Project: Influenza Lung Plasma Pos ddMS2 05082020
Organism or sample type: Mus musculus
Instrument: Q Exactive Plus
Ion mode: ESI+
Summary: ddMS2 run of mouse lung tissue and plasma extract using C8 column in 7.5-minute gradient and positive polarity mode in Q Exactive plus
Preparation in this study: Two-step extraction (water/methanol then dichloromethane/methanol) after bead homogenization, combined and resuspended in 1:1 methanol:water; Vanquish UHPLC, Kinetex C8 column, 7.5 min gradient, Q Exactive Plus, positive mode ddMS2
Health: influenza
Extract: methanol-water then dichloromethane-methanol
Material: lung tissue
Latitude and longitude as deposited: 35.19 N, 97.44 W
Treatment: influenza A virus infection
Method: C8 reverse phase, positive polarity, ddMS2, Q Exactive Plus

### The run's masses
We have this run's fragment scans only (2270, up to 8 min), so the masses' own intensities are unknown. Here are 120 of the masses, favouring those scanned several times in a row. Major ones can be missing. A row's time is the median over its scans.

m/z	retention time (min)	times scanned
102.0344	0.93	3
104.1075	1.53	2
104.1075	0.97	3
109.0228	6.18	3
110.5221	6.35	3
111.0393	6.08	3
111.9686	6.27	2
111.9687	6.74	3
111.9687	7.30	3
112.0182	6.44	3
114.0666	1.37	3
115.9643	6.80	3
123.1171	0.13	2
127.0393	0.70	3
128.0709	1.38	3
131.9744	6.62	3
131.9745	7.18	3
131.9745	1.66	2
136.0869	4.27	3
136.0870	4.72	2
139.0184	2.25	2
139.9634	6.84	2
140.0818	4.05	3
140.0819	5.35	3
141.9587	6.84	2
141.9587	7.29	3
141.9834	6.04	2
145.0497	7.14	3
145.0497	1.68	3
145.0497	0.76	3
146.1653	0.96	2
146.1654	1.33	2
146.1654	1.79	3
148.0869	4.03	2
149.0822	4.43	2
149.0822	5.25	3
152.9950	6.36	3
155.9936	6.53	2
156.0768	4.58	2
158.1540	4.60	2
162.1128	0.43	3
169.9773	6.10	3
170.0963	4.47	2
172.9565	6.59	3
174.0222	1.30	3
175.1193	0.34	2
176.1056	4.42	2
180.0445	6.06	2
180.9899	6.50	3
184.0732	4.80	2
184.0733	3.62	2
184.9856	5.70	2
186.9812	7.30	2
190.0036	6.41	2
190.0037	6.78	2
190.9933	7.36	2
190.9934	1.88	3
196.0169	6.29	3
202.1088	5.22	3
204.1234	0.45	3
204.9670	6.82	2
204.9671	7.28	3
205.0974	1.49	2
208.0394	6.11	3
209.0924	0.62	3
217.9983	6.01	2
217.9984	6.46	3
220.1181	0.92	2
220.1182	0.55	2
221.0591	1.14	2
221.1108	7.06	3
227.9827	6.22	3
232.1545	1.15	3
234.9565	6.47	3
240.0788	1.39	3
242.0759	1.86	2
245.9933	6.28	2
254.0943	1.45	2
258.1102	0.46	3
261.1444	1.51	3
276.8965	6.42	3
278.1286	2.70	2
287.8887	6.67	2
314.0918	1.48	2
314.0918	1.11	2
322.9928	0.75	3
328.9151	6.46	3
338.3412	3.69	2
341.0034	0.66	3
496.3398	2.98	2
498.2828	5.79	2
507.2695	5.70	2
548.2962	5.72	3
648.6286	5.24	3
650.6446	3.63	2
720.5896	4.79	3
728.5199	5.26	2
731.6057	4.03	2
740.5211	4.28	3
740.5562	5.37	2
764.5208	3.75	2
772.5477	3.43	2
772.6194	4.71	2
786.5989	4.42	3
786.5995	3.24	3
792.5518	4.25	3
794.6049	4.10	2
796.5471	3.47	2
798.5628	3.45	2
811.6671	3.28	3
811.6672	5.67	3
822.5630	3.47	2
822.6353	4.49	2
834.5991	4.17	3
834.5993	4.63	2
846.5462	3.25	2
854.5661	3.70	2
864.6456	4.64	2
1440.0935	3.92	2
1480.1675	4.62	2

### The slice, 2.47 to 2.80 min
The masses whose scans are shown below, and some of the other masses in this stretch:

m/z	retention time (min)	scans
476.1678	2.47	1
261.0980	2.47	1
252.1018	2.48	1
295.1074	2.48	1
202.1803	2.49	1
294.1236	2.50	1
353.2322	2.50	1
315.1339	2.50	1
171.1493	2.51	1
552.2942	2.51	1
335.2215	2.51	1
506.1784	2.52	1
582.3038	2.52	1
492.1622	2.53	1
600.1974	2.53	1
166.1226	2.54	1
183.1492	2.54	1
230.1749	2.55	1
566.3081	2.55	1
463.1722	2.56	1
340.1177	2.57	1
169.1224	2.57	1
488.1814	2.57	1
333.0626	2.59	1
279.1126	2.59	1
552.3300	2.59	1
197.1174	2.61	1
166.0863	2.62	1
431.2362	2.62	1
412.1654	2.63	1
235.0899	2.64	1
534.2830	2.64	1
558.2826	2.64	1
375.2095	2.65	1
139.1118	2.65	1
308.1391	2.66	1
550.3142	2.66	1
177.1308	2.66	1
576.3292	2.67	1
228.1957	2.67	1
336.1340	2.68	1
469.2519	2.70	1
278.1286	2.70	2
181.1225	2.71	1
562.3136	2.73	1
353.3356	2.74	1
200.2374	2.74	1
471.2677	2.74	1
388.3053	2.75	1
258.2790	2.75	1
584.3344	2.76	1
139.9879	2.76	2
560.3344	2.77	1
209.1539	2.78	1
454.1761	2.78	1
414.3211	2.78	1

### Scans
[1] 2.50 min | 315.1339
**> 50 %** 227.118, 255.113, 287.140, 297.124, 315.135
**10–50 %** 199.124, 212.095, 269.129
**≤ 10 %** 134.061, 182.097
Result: Tentatively C=CC1=C(C)C(=O)NC1=Cc1[nH]c(C=O)c(CCC(=O)O)c1C or a related isomer (C17H18N2O4, [M+H]+). Class: Tetrapyrroles and derivatives.
Peak formulas, by exact mass:
134.061 C8H8NO+ (C9H11NO3 lost)
182.097 C13H12N+ (C4H7NO4 lost)
199.124 C13H15N2+ (C4H4O4 lost)
227.118 C14H15N2O+ (C3H4O3 lost)
255.113 C15H15N2O2+ (C2H4O2 lost)
269.129 C16H17N2O2+ (CH2O2 lost)
287.140 C16H19N2O3+ (CO lost)
297.124 C17H17N2O3+ (H2O lost)
315.135 C17H19N2O4+ precursor
Candidates for C17H18N2O4 [M+H]+, with the chance of each:
C=CC1=C(C)C(=O)NC1=Cc1[nH]c(C=O)c(CCC(=O)O)c1C 0.41
C=CC1=C(C)C(=Cc2[nH]c(C=O)c(CCC(=O)O)c2C)NC1=O 0.23
none of these 0.36

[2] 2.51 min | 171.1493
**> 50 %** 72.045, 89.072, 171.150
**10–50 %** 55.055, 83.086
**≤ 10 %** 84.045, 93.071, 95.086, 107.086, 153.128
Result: C9H19N2O+; most likely C9H18N2O as [M+H]+. No structure assigned.
Peak formulas, by exact mass:
55.055 C4H7+ (C5H12N2O lost)
72.045 C3H6NO+ (C6H13N lost)
83.086 C6H11+ (C3H8N2O lost)
84.045 C4H6NO+ (C5H13N lost)
89.072 C3H9N2O+ (C6H10 lost)
93.071 C7H9+
95.086 C7H11+ (C2H8N2O lost)
107.086 C8H11+
171.150 C9H19N2O+ precursor
Candidates for C9H18N2O [M+H]+, with the chance of each:
3-Cyclohexyl-1,1-dimethylurea, CN(C)C(=O)NC1CCCCC1 0.39
none of these 0.61

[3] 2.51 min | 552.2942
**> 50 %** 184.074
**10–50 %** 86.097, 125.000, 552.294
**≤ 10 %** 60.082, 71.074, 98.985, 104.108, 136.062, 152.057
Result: Small ions: 86.097 C5H12N+, 60.082 C3H10N+.

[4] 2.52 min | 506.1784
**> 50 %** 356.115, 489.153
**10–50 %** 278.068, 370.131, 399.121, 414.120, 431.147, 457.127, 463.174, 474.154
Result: Tentative formulas, best first: C23H28N3O10+ 0.28; C24H32N3O5S2+ 0.23; C26H29NNaO8+ 0.17. Mass differences fit CH4O to 474.154.

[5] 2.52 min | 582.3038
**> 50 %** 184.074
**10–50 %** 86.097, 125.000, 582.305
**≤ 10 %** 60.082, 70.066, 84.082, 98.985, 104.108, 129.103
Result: Tentative formulas, best first: C31H45NNaO8+ 0.10. Small ions: 104.108 C5H14NO+, 86.097 C5H12N+.

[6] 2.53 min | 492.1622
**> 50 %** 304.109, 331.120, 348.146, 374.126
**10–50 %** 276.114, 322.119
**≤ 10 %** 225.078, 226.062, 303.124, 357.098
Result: Tentative formulas, best first: C25H27NNaO8+ 0.23.

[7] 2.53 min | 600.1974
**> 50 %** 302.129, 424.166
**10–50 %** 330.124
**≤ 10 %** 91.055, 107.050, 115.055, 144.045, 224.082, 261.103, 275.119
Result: Tentatively O=C(O)C1OC(Oc2c(Cc3ccc(O)cc3)nc3c(Cc4ccccc4)nc(-c4ccc(O)cc4)cn23)C(O)C(O)C1O or a related isomer (C32H29N3O9, [M+H]+).
Peak formulas, by exact mass:
91.055 C7H7+
224.082 C13H10N3O+
261.103 C17H13N2O+
302.129 C19H16N3O+
330.124 C17H18N2O5+•
424.166 C26H22N3O3+ (C6H8O6 lost)
Candidates for C32H29N3O9 [M+H]+, with the chance of each:
O=C(O)C1OC(Oc2c(Cc3ccc(O)cc3)nc3c(Cc4ccccc4)nc(-c4ccc(O)cc4)cn23)C(O)C(O)C1O 0.39
none of these 0.61

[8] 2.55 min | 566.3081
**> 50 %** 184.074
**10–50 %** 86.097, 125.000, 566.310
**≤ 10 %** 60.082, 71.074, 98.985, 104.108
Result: Best ion formula, uncertain: C24H50NNaO10P+. This ion alone may not settle the call.
Peak formulas, by exact mass:
60.082 C3H10N+
86.097 C5H12N+
566.310 C24H50NNaO10P+ precursor

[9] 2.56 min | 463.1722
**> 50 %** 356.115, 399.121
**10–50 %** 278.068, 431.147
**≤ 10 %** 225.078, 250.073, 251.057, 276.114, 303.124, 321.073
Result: Mass differences fit CH4O to 431.147.

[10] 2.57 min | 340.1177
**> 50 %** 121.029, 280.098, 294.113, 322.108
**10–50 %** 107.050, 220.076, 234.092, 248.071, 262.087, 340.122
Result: C19H18NO5+; most likely C19H17NO5 as [M+H]+. No structure assigned.
Peak formulas, by exact mass:
107.050 C7H7O+
121.029 C7H5O2+
220.076 C15H10NO+ (C4H8O4 lost)
234.092 C16H12NO+ (C3H6O4 lost)
248.071 C16H10NO2+ (C3H8O3 lost)
262.087 C17H12NO2+ (C2H6O3 lost)
280.098 C17H14NO3+ (C2H4O2 lost)
294.113 C18H16NO3+ (CH2O2 lost)
322.108 C19H16NO4+ (H2O lost)
340.122 C19H18NO5+ precursor

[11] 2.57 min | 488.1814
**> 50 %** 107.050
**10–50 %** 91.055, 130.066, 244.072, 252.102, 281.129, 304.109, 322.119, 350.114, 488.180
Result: C27H26N3O6+; most likely C27H25N3O6 as [M+H]+. No structure assigned.
Peak formulas, by exact mass:
91.055 C7H7+
107.050 C7H7O+
130.066 C9H8N+
244.072 C12H10N3O3+
252.102 C16H14NO2+
281.129 C17H17N2O2+
304.109 C18H14N3O2+ (C9H12O4 lost)
322.119 C18H16N3O3+ (C9H10O3 lost)
350.114 C19H16N3O4+ (C8H10O2 lost)
488.180 C27H26N3O6+ precursor

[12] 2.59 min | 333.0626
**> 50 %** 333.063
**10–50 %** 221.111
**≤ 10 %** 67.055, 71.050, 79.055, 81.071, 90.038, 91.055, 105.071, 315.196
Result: Small ions: 105.071 C8H9+, 91.055 C7H7+, 81.071 C6H9+, 79.055 C6H7+, 71.050 C4H7O+, 67.055 C5H7+.

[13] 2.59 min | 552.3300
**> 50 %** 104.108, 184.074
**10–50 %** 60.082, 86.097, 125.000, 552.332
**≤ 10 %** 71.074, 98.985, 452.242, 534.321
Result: A weak lead: LPC 18:2;O2, C26H50NO9P, [M+H]+.
Peak formulas, by exact mass:
60.082 C3H10N+
86.097 C5H12N+
104.108 C5H14NO+
125.000 C2H6O4P+
184.074 C5H15NO4P+
534.321 C26H49NO8P+ (H2O lost)
552.332 C26H51NO9P+ precursor

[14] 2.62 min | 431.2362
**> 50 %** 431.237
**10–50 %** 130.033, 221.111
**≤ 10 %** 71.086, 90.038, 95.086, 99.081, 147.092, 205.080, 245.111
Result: Tentative formulas, best first: C24H35N2O3S+ 0.65. The first would be C24H34N2O3S as [M+H]+. Assuming C24H35N2O3S+: fragment formulas: 245.111 C14H17N2S+, 221.111 C12H17N2S+, 205.080 C11H13N2S+, 147.092 C9H11N2+, 130.033 C5H8NOS+, 99.081 C6H11O+, 95.086 C7H11+, 90.038 C3H8NS+, 71.086 C5H11+.

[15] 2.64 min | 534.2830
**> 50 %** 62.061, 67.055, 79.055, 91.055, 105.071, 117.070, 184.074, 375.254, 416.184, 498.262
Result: Best ion formula, uncertain: C25H45NO9P+.
Peak formulas, by exact mass:
62.061 C2H8NO+
67.055 C5H7+
79.055 C6H7+
91.055 C7H7+
105.071 C8H9+
117.070 C9H9+
184.074 C5H15NO4P+
375.254 C23H35O4+
416.184 C19H31NO7P+ (C6H14O2 lost)
498.262 C25H41NO7P+ (2 H2O lost)

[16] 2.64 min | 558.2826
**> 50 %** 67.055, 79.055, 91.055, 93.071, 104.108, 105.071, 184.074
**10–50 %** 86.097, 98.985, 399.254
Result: Tentative formulas, best first: C27H45NO9P+ 0.79. The first would be C27H44NO9P as [M+H]+. Assuming C27H45NO9P+: fragment formulas: 184.074 C5H15NO4P+, 105.071 C8H9+, 104.108 C5H14NO+, 98.985 H4O4P+, 93.071 C7H9+, 91.055 C7H7+, 86.097 C5H12N+, 79.055 C6H7+, 67.055 C5H7+.

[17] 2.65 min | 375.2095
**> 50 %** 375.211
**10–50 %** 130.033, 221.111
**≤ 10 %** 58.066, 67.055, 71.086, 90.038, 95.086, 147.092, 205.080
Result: Tentative formulas, best first: C21H31N2O2S+ 0.82. The first would be C21H30N2O2S as [M+H]+. Assuming C21H31N2O2S+: fragment formulas: 221.111 C12H17N2S+, 205.080 C11H13N2S+, 147.092 C9H11N2+, 130.033 C5H8NOS+, 95.086 C7H11+, 90.038 C3H8NS+, 71.086 C5H11+, 67.055 C5H7+, 58.066 C3H8N+.

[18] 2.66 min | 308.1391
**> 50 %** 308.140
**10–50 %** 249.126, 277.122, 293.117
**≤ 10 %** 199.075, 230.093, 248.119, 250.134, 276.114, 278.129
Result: C18H18N3O2+; most likely C18H17N3O2 as [M+H]+. No structure assigned. Class: Phenols. A better scan would help confirm this.
Peak formulas, by exact mass:
199.075 C11H9N3O+•
230.093 C12H12N3O2+ (C6H6 lost)
248.119 C16H14N3+ (C2H4O2 lost)
276.114 C17H14N3O+ (CH4O lost)
277.122 C17H15N3O+•
278.129 C17H16N3O+ (CH2O lost)
293.117 C17H15N3O2+•
308.140 C18H18N3O2+ precursor
Candidates for C18H17N3O2 [M+H]+, with the chance of each:
COc1cc(-c2cnc(N)c(Cc3ccccc3)n2)ccc1O (in silico) 0.16
none of these 0.84

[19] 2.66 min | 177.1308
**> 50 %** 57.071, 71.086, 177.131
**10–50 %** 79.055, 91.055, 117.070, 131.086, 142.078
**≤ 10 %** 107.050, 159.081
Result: C9H21OS+; most likely C9H20OS as [M+H]+. No structure assigned.
Peak formulas, by exact mass:
57.071 C4H9+ (C5H12OS lost)
71.086 C5H11+ (C4H10OS lost)
177.131 C9H21OS+ precursor

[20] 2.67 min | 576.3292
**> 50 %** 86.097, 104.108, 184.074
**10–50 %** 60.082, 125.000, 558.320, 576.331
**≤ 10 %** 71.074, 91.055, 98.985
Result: C28H51NO9P+; most likely C28H50NO9P as [M+H]+. No structure assigned. Class: Glycerophospholipids.
Peak formulas, by exact mass:
60.082 C3H10N+
86.097 C5H12N+
98.985 H4O4P+
104.108 C5H14NO+
125.000 C2H6O4P+
184.074 C5H15NO4P+
558.320 C28H49NO8P+ (H2O lost)
576.331 C28H51NO9P+ precursor

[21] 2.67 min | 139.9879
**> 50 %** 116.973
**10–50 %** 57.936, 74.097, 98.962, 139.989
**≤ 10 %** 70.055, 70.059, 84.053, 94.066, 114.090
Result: Reads as inorganic or metal-containing ion.

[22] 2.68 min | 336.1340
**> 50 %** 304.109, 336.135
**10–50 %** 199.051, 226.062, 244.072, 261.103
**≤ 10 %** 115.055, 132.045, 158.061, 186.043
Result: Best ion formula, uncertain: C19H18N3O3+.
Peak formulas, by exact mass:
115.055 C9H7+
132.045 C8H6NO+
158.061 C10H8NO+ (C9H10N2O2 lost)
199.051 C11H7N2O2+ (C8H11NO lost)
226.062 C12H8N3O2+ (C7H10O lost)
244.072 C12H10N3O3+ (C7H8 lost)
261.103 C17H13N2O+ (C2H5NO2 lost)
304.109 C18H14N3O2+ (CH4O lost)
336.135 C19H18N3O3+ precursor

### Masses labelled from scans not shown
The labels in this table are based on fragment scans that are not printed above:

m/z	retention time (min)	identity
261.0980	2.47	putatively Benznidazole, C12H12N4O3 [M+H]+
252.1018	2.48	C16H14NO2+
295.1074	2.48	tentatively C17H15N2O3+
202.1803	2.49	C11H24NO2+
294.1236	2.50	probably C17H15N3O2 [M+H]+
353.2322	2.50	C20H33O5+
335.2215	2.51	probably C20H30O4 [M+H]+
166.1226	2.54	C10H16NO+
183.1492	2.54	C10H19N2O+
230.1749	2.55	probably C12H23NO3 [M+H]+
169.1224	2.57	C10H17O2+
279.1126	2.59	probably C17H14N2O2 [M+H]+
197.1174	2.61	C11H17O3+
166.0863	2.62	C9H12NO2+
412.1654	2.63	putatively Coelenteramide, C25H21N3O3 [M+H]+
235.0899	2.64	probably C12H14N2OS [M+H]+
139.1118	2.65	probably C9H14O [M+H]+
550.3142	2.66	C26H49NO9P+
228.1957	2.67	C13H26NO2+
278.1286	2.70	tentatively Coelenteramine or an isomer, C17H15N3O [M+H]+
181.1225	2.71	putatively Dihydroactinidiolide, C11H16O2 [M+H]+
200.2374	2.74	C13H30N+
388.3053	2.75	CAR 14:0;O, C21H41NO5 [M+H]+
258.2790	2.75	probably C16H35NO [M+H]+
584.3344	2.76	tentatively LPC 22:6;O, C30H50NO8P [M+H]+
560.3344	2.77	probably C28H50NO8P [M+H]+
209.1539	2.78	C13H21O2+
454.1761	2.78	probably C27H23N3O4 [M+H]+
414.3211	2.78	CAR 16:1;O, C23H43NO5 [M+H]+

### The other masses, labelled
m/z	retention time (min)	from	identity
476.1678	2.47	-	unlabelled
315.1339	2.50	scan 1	tentatively C=CC1=C(C)C(=O)NC1=Cc1[nH]c(C=O)c(CCC(=O)O)c1C or an isomer, C17H18N2O4 [M+H]+
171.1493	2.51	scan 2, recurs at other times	probably C9H18N2O [M+H]+ (perhaps background, or a peak's tail)
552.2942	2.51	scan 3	unlabelled
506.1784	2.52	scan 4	unlabelled
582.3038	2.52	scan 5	unlabelled
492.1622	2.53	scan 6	unlabelled
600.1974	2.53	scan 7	tentatively O=C(O)C1OC(Oc2c(Cc3ccc(O)cc3)nc3c(Cc4ccccc4)nc(-c4ccc(O)cc4)cn23)C(O)C(O)C1O or an isomer, C32H29N3O9 [M+H]+
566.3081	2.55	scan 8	tentatively C24H50NNaO10P+
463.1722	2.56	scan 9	unlabelled
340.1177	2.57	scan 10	probably C19H17NO5 [M+H]+
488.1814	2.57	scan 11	probably C27H25N3O6 [M+H]+
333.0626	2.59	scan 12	unlabelled
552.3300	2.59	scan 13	tentatively LPC 18:2;O2, C26H50NO9P [M+H]+
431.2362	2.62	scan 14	unlabelled
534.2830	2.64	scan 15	tentatively C25H45NO9P+
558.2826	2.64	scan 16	unlabelled
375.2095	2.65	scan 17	unlabelled
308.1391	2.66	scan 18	probably C18H17N3O2 [M+H]+
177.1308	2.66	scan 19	probably C9H20OS [M+H]+
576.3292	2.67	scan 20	probably C28H50NO9P [M+H]+
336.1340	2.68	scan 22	tentatively C19H18N3O3+
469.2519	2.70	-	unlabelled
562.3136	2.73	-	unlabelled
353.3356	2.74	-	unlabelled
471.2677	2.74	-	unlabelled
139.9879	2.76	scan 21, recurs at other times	probably an inorganic or metal-containing ion (perhaps background, or a peak's tail)